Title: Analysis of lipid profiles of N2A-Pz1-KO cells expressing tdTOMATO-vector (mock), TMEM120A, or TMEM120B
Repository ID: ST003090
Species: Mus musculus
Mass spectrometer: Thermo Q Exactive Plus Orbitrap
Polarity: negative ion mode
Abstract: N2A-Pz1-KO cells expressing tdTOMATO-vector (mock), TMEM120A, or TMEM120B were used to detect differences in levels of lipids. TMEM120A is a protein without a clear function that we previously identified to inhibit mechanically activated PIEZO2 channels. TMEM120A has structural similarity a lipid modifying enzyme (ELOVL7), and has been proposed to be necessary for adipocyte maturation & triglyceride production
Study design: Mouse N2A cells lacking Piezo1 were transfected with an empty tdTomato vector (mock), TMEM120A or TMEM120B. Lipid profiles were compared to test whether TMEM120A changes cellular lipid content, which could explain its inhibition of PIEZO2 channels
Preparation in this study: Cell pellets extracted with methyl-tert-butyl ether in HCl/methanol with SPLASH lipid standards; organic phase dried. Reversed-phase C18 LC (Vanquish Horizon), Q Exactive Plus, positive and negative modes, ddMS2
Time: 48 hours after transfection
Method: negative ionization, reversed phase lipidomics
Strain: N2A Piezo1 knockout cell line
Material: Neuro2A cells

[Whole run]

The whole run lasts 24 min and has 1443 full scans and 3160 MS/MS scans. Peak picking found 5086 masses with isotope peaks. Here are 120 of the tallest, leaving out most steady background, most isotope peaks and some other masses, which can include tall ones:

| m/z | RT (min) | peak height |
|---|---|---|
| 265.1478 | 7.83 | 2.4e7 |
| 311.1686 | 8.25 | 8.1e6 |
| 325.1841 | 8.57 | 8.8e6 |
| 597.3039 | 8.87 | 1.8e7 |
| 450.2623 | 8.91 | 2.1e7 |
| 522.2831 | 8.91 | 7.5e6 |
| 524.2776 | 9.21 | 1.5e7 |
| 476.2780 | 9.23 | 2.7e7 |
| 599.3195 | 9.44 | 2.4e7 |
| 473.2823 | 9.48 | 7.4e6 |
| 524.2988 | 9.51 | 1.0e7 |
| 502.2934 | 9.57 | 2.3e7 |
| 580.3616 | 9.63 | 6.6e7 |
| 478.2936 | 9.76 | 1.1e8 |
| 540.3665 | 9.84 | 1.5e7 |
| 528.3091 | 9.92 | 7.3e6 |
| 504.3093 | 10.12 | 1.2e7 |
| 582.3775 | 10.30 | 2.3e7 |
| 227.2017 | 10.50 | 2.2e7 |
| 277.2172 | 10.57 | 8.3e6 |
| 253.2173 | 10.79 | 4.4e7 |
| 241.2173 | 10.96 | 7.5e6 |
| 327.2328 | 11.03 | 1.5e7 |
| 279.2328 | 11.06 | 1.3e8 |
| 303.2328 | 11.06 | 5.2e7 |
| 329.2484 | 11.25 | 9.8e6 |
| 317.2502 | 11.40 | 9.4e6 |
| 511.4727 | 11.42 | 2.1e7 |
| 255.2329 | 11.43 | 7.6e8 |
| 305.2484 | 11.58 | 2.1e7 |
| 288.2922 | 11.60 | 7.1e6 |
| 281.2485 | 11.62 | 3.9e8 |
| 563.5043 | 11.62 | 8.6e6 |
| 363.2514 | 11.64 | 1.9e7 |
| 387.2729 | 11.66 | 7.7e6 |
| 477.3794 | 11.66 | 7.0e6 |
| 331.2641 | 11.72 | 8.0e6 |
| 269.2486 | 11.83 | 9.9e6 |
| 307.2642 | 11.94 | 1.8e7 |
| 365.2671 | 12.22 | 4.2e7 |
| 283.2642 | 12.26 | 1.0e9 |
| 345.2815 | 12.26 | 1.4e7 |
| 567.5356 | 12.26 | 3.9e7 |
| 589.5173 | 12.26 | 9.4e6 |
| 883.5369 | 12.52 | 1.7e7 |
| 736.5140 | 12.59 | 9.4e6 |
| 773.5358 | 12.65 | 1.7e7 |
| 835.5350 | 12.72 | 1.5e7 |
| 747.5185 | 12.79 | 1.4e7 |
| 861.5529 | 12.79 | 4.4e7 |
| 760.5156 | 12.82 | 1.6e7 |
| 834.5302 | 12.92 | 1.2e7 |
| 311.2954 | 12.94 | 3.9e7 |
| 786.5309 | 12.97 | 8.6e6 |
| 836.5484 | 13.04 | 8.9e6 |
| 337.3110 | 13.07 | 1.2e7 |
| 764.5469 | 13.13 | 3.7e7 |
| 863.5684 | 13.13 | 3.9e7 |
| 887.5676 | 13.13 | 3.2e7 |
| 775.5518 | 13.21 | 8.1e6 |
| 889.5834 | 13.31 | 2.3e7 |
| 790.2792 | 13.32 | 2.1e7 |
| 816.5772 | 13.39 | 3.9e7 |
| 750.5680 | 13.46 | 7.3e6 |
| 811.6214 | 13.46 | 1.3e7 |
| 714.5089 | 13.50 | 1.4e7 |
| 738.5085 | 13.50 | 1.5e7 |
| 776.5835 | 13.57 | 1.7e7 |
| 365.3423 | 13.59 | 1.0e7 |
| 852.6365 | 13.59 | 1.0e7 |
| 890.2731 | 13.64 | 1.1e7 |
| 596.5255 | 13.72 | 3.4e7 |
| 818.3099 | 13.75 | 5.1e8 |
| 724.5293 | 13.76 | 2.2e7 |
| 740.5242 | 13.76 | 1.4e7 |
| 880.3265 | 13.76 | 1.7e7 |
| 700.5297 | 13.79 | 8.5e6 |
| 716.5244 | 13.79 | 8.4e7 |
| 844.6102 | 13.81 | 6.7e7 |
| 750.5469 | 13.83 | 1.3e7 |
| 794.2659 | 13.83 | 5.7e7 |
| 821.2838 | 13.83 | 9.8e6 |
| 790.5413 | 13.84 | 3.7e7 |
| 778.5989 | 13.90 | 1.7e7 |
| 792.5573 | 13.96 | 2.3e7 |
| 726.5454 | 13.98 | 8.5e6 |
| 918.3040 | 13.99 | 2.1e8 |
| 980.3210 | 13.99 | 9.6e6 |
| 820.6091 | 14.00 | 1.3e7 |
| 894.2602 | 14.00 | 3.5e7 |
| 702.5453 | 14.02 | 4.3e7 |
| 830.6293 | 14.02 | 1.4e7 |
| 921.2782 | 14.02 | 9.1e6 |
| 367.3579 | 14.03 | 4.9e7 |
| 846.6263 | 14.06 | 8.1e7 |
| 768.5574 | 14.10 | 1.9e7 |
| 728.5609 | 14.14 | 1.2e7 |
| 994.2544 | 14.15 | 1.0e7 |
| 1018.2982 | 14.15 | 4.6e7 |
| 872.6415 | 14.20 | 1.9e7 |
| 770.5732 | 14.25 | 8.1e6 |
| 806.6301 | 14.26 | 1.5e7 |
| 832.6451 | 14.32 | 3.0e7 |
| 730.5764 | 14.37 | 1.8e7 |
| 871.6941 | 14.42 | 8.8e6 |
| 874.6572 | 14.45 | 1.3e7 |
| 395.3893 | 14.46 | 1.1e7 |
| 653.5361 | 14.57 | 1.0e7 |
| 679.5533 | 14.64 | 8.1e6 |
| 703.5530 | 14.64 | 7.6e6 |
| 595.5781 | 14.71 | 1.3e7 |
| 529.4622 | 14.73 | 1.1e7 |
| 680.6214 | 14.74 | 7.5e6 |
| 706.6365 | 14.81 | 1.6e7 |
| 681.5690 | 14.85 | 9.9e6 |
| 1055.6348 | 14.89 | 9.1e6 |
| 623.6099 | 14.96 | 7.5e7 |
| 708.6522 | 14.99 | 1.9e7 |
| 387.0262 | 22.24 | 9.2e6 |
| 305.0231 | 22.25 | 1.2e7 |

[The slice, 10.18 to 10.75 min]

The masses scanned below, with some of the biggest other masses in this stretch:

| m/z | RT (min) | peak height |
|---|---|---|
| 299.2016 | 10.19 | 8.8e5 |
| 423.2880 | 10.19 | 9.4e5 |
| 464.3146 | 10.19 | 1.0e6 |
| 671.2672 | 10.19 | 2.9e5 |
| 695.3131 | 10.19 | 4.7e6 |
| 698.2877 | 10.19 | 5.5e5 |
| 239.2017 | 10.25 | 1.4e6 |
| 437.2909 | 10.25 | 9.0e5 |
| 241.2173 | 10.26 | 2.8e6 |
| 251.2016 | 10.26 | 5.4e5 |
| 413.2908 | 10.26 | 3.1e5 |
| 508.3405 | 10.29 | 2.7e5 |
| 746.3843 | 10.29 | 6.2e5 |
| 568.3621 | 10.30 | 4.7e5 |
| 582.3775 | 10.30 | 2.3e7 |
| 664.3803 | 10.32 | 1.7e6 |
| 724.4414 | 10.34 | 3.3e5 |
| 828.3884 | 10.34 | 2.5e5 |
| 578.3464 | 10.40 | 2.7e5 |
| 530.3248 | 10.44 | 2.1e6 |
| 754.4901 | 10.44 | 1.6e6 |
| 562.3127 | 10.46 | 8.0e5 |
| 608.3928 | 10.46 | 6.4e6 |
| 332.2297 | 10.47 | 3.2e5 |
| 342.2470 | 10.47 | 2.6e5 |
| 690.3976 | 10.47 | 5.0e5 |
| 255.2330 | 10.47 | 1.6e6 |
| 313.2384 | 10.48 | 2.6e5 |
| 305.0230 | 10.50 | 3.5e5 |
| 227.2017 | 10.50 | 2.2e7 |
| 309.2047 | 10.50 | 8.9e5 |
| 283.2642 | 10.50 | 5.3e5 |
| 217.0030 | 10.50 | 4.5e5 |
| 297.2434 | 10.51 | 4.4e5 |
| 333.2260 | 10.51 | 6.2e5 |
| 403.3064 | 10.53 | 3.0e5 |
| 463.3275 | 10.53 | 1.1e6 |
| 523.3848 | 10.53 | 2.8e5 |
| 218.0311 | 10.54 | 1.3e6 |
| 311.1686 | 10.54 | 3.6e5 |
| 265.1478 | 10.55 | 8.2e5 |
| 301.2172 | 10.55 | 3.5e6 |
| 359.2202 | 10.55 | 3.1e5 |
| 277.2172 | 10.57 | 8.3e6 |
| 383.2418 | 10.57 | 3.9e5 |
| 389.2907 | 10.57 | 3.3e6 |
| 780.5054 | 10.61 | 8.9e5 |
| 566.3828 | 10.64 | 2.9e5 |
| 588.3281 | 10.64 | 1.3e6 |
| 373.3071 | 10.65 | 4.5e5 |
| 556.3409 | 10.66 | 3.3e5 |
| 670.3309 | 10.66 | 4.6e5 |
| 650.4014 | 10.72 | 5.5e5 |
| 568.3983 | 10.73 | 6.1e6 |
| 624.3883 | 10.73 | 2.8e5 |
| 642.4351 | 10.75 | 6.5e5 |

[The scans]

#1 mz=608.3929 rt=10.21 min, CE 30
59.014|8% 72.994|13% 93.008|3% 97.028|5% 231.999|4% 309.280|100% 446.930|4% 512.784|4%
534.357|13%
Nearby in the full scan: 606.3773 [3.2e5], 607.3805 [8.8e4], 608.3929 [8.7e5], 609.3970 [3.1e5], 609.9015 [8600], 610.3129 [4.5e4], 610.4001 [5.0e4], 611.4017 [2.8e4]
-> Low-mass fragments fit 72.994 C2HO3-, 59.014 C2H3O2-. Tentative formulas, best first: C32H54N3O8-, score 0.15.

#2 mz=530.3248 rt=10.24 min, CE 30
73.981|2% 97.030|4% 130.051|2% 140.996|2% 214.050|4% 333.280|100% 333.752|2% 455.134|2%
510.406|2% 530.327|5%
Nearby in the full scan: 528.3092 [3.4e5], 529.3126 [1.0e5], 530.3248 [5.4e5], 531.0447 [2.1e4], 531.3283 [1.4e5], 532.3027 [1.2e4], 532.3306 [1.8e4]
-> Lipid: LPE 22:3 (C27H50NO7P, [M-H]-).
Annotated peaks: m/z 333.280 C22H37O2- | m/z 530.327 precursor

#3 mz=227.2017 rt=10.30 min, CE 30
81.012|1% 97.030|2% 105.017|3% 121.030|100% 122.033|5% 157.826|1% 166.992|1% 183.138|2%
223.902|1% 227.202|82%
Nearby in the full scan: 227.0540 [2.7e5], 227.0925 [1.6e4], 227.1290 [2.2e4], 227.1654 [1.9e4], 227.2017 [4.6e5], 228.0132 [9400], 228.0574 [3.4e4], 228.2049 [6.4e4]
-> Ion C14H27O2-, likely [M-H]- of C14H28O2; structure open.

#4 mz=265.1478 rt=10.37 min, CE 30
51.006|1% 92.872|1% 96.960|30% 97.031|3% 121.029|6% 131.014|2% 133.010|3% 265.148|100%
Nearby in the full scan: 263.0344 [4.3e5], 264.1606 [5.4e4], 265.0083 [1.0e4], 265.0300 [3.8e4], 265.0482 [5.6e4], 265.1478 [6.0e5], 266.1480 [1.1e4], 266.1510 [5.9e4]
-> [M-H]- of C12H26O4S; probably Dodecyl sulfate, CCCCCCCCCCCCOS(=O)(=O)O or a near isomer. Confidence 0.74. Likely class: Organic sulfuric acids and derivatives.
Annotated peaks: m/z 96.960 HO4S- | m/z 265.148 precursor

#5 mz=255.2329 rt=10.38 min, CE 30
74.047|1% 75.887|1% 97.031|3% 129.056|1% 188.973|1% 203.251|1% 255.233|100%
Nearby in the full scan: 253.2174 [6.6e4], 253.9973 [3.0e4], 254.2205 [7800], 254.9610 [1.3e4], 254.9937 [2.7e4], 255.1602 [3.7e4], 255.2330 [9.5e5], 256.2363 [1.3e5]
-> Best ion formula, uncertain: C16H31O2-.

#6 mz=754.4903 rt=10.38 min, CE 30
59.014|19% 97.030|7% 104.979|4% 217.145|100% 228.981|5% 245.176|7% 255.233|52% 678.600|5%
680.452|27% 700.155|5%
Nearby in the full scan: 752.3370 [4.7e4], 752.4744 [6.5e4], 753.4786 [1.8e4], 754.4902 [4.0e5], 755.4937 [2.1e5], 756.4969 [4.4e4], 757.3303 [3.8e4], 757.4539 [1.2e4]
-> Tentative formulas, best first: C44H68NO9-, score 0.53. Top candidate: [M-H]- of C44H69NO9. If C44H68NO9-: fragments: 680.452 C41H62NO7-, 255.233 C16H31O2-, 245.176 C13H25O4-, 217.145 C11H21O4-, 97.030 C5H5O2-, 59.014 C2H3O2-.

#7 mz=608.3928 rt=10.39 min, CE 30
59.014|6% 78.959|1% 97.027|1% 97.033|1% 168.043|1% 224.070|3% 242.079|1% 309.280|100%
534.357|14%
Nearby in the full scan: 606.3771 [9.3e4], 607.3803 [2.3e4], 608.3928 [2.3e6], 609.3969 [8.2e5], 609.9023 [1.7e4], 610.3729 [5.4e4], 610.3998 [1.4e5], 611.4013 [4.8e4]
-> A weak lead: LPC 20:1 or its isomer PC O-20:1, C28H56NO7P, [M+CH3COO]-. Confidence 0.65.
Annotated peaks: m/z 59.014 C2H3O2- | m/z 309.280 C20H37O2- | m/z 534.357 C27H53NO7P- loss of C3H6O2

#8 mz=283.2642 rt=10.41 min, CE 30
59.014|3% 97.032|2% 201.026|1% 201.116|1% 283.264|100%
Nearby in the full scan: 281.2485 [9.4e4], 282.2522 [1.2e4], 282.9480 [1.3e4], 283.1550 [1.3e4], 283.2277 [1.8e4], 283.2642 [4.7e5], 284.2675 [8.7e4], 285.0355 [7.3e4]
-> The ion is C18H35O2-.

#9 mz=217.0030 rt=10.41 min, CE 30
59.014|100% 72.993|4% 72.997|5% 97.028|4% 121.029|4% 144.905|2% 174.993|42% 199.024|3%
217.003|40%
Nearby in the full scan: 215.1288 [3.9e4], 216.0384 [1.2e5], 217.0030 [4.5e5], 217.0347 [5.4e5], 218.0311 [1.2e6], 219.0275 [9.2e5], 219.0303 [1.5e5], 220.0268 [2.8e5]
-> Losses from the precursor: C2H2O to 174.993. Low-mass fragments fit 59.014 C2H3O2-. Tentative formulas, best first: C6H6N2O5P-, score 0.14; C5H5N4O4S-, score 0.10. The spectrum may be mixed.

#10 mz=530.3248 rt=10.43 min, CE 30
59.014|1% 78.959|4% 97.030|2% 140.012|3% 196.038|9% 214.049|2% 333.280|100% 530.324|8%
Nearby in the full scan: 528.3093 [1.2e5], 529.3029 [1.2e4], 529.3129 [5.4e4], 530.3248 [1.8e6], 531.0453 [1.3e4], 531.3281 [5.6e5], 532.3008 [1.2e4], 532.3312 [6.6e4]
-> LPE 22:3, C27H50NO7P, [M-H]-; lysophosphatidylethanolamine by its class-specific fragments. Double-bond position and branching are not determined.
Annotated peaks: m/z 78.959 O3P- | m/z 196.038 C5H11NO5P- | m/z 333.280 C22H37O2- | m/z 530.324 precursor

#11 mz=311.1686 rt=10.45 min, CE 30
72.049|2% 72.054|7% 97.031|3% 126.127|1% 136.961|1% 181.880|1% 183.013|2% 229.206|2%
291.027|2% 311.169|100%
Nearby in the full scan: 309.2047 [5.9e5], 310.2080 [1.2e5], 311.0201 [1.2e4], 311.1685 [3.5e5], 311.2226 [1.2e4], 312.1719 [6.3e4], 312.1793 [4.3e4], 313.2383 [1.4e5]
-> The ion is C17H27O3S-. This scan alone may not settle the call.

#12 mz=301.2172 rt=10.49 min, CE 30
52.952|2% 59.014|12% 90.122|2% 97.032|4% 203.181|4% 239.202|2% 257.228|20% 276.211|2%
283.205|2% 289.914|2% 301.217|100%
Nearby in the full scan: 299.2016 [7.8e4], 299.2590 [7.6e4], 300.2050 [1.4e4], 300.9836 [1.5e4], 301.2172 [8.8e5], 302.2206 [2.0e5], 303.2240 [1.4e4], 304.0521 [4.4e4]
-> The ion is C20H29O2-. Confidence 1.00.
Annotated peaks: m/z 59.014 C2H3O2- | m/z 203.181 C15H23- loss of C5H6O2 | m/z 257.228 C19H29- loss of CO2 | m/z 276.211 C18H28O2-• | m/z 283.205 C20H27O- loss of H2O | m/z 301.217 precursor

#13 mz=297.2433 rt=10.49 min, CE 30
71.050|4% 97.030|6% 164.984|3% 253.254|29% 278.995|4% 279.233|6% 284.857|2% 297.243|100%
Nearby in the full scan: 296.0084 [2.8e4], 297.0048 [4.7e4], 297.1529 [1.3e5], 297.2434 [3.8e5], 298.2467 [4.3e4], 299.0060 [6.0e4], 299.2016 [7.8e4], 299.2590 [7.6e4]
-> Ion C18H33O3-, likely [M-H]- of C18H34O3; structure open. Confidence 0.94. Likely class: Fatty Acyls.
Ranked candidates for C18H34O3 [M-H]-: 4-Oxooctadecanoic acid, CCCCCCCCCCCCCCC(=O)CCC(=O)O, p=0.45 | 16-oxo-octadecanoic acid, CCC(=O)CCCCCCCCCCCCCCC(=O)O, p=0.04 | something else, p=0.51
Annotated peaks: m/z 71.050 C4H7O- | m/z 97.030 C5H5O2- | m/z 253.254 C17H33O- loss of CO2 | m/z 279.233 C18H31O2- loss of H2O | m/z 297.243 precursor

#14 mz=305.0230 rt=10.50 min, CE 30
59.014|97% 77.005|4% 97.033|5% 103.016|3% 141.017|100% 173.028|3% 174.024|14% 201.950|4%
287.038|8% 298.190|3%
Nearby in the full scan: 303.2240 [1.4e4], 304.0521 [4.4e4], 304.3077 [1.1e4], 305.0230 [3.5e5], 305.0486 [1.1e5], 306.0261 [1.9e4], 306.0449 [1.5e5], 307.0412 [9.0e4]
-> Reads as salt cluster ion (C8H12O8Na3-). Confidence 0.96.

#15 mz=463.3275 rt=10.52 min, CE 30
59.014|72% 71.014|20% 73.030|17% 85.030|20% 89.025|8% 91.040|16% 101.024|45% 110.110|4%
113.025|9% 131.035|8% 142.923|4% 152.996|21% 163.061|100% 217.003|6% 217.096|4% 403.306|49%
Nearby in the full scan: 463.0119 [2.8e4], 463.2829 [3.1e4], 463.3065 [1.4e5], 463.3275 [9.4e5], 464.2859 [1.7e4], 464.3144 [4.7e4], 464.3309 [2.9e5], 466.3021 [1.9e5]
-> Losses from the precursor: C2H4O2 to 403.306. Low-mass fragments fit 113.025 C5H5O3-, 101.024 C4H5O3-, 91.040 C3H7O3-, 89.025 C3H5O3-, 85.030 C4H5O2-, 73.030 C3H5O2-, 71.014 C3H3O2-, 59.014 C2H3O2-.

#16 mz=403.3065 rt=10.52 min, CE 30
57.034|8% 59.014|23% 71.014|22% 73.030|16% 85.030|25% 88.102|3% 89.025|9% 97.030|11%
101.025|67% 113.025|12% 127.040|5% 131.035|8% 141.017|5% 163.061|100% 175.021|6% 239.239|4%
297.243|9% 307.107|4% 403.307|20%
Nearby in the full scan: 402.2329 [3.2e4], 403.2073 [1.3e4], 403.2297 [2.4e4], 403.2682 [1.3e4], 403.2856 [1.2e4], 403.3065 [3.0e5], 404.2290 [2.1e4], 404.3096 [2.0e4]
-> Low-mass fragments fit 113.025 C5H5O3-, 101.025 C4H5O3-, 89.025 C3H5O3-, 85.030 C4H5O2-, 73.030 C3H5O2-, 71.014 C3H3O2-, 59.014 C2H3O2-, 57.034 C3H5O-.

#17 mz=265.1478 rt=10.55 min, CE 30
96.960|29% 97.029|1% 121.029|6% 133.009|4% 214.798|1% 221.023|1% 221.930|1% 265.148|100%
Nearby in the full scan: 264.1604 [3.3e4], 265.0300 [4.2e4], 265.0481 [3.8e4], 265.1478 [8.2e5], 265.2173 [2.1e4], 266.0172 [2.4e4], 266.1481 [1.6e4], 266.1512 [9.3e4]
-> [M-H]- of C12H26O4S; probably Dodecyl sulfate, CCCCCCCCCCCCOS(=O)(=O)O or a near isomer. Confidence 0.74.
Annotated peaks: m/z 96.960 HO4S- | m/z 97.029 C5H5O2- | m/z 265.148 precursor

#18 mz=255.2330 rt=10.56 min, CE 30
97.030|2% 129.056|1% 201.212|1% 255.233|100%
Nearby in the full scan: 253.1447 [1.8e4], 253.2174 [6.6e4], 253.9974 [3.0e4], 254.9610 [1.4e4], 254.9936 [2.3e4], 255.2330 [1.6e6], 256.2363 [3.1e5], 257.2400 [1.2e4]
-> Best ion formula, uncertain: C16H31O2-.

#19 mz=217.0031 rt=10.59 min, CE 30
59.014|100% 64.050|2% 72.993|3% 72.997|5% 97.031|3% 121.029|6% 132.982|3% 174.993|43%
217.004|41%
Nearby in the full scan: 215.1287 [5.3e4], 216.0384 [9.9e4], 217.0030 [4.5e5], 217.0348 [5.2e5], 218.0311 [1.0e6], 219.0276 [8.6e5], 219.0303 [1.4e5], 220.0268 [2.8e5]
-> Losses from the precursor: C2H2O to 174.993. Low-mass fragments fit 59.014 C2H3O2-. Tentative formulas, best first: C6H6N2O5P-, score 0.20. The spectrum may be mixed.

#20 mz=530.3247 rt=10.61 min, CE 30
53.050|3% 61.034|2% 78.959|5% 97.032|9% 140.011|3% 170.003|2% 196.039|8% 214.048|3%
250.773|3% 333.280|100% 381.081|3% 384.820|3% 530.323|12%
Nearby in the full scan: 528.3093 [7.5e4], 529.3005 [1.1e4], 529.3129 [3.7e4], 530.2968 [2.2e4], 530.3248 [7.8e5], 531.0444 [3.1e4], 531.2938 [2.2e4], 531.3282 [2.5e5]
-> LPE 22:3, C27H50NO7P, [M-H]-; lysophosphatidylethanolamine by its class-specific fragments.
Annotated peaks: m/z 78.959 O3P- | m/z 196.039 C5H11NO5P- | m/z 333.280 C22H37O2- | m/z 530.323 precursor

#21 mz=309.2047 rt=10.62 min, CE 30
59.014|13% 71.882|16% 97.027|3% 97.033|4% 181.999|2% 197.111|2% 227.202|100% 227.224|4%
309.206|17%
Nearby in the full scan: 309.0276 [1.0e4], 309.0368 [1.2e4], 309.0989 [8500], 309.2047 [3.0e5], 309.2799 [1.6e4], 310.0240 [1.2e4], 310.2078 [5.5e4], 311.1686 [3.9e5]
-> This mass peaks at the same time as that of scan 3, and together they fit one molecule, C14H28O2, as [M-H]- there and [M-H+CH3COONa]- here. That would make the ion C16H30NaO4-.
Annotated peaks: m/z 59.014 C2H3O2- | m/z 227.202 C14H27O2- loss of C2H3NaO2 | m/z 309.206 precursor

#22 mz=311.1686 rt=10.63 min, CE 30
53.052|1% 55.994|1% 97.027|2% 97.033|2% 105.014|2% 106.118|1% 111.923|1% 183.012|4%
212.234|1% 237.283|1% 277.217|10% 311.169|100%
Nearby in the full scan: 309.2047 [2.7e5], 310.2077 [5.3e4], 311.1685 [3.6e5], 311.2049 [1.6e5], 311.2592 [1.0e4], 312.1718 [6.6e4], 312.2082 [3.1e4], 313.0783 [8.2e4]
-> Best ion formula, uncertain: C17H27O3S-. The call may need more than this one scan.

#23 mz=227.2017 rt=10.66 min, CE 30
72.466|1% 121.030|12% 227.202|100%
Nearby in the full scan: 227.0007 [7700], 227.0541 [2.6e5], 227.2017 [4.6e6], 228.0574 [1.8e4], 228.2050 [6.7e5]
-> The ion is C14H27O2-. This scan alone may not settle the call.

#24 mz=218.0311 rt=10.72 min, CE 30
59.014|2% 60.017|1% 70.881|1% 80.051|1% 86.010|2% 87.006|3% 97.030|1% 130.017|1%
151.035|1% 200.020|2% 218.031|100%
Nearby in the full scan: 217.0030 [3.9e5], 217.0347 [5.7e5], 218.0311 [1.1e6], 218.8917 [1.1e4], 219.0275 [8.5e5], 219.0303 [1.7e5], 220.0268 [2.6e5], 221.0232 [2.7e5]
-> Losses from the precursor: H2O to 200.020. Low-mass fragments fit 59.014 C2H3O2-.

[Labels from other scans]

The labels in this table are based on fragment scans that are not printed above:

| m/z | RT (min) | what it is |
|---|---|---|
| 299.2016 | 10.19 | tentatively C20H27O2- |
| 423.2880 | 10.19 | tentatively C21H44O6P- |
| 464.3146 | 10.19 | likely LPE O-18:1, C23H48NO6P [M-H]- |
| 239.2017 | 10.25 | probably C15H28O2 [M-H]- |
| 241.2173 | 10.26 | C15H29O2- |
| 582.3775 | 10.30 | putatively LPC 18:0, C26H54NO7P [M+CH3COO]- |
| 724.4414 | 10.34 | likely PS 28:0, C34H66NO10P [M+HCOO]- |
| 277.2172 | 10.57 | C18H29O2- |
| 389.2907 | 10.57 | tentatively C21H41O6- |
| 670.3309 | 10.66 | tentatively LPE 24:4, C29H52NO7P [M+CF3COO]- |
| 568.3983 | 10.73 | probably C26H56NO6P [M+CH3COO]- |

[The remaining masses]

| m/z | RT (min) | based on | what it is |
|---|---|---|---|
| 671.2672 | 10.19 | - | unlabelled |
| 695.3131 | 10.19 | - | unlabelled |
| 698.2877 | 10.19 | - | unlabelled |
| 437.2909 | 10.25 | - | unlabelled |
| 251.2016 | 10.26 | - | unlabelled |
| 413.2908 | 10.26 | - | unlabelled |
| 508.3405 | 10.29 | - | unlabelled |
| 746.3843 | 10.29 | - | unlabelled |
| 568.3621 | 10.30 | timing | probably [M+HCOO]- of the molecule that gives 582.3775 (putatively LPC 18:0) |
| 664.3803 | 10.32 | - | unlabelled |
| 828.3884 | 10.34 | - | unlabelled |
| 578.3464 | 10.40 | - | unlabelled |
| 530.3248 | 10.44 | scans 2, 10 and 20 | LPE 22:3, C27H50NO7P [M-H]- |
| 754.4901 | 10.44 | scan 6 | unlabelled |
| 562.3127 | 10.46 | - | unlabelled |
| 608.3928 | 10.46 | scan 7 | tentatively LPC 20:1 or its isomer PC O-20:1, C28H56NO7P [M+CH3COO]- |
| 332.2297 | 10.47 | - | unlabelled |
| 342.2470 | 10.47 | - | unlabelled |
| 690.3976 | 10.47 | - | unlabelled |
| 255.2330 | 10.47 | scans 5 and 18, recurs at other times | tentatively C16H31O2- (perhaps background, or a peak's tail) |
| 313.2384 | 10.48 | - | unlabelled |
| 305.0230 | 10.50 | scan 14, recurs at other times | probably a salt cluster ion (perhaps background, or a peak's tail) |
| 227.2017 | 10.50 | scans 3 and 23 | probably C14H28O2 [M-H]- |
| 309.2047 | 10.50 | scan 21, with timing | probably [M-H+CH3COONa]- of the molecule that gives 227.2017 (C14H28O2) |
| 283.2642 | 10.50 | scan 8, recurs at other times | probably C18H35O2- (perhaps background, or a peak's tail) |
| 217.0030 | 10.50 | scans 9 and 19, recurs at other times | unlabelled (perhaps background, or a peak's tail) |
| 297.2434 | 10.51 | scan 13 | probably C18H34O3 [M-H]- |
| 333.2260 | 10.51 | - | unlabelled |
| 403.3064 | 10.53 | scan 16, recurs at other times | unlabelled (perhaps background, or a peak's tail) |
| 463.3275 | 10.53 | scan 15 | unlabelled |
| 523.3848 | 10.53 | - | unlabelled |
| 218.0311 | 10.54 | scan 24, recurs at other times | unlabelled (perhaps background, or a peak's tail) |
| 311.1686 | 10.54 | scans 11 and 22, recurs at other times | probably C17H27O3S- (perhaps background, or a peak's tail) |
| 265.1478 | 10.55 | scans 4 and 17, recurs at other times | likely Dodecyl sulfate or an isomer, C12H26O4S [M-H]-, usually a lab contaminant (perhaps background, or a peak's tail) |
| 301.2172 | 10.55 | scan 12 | C20H29O2- |
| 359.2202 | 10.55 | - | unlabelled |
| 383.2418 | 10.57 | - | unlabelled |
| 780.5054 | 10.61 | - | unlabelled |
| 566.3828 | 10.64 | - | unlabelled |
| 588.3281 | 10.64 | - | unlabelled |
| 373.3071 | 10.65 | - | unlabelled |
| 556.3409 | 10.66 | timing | probably [M-H]- of the molecule that gives 670.3309 (tentatively LPE 24:4) |
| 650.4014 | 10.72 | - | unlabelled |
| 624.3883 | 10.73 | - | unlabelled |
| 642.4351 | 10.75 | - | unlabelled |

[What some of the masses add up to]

- At 10.30 min, 2 masses probably come from one molecule, putatively LPC 18:0 (C26H54NO7P): 582.3775 [M+CH3COO]- and 568.3621 [M+HCOO]-.
- At 10.50 min, 2 masses probably come from one molecule, C14H28O2: 227.2017 [M-H]- and 309.2047 [M-H+CH3COONa]-.
- At 10.66 min, 2 masses probably come from one molecule, tentatively LPE 24:4 (C29H52NO7P): 670.3309 [M+CF3COO]- and 556.3409 [M-H]-.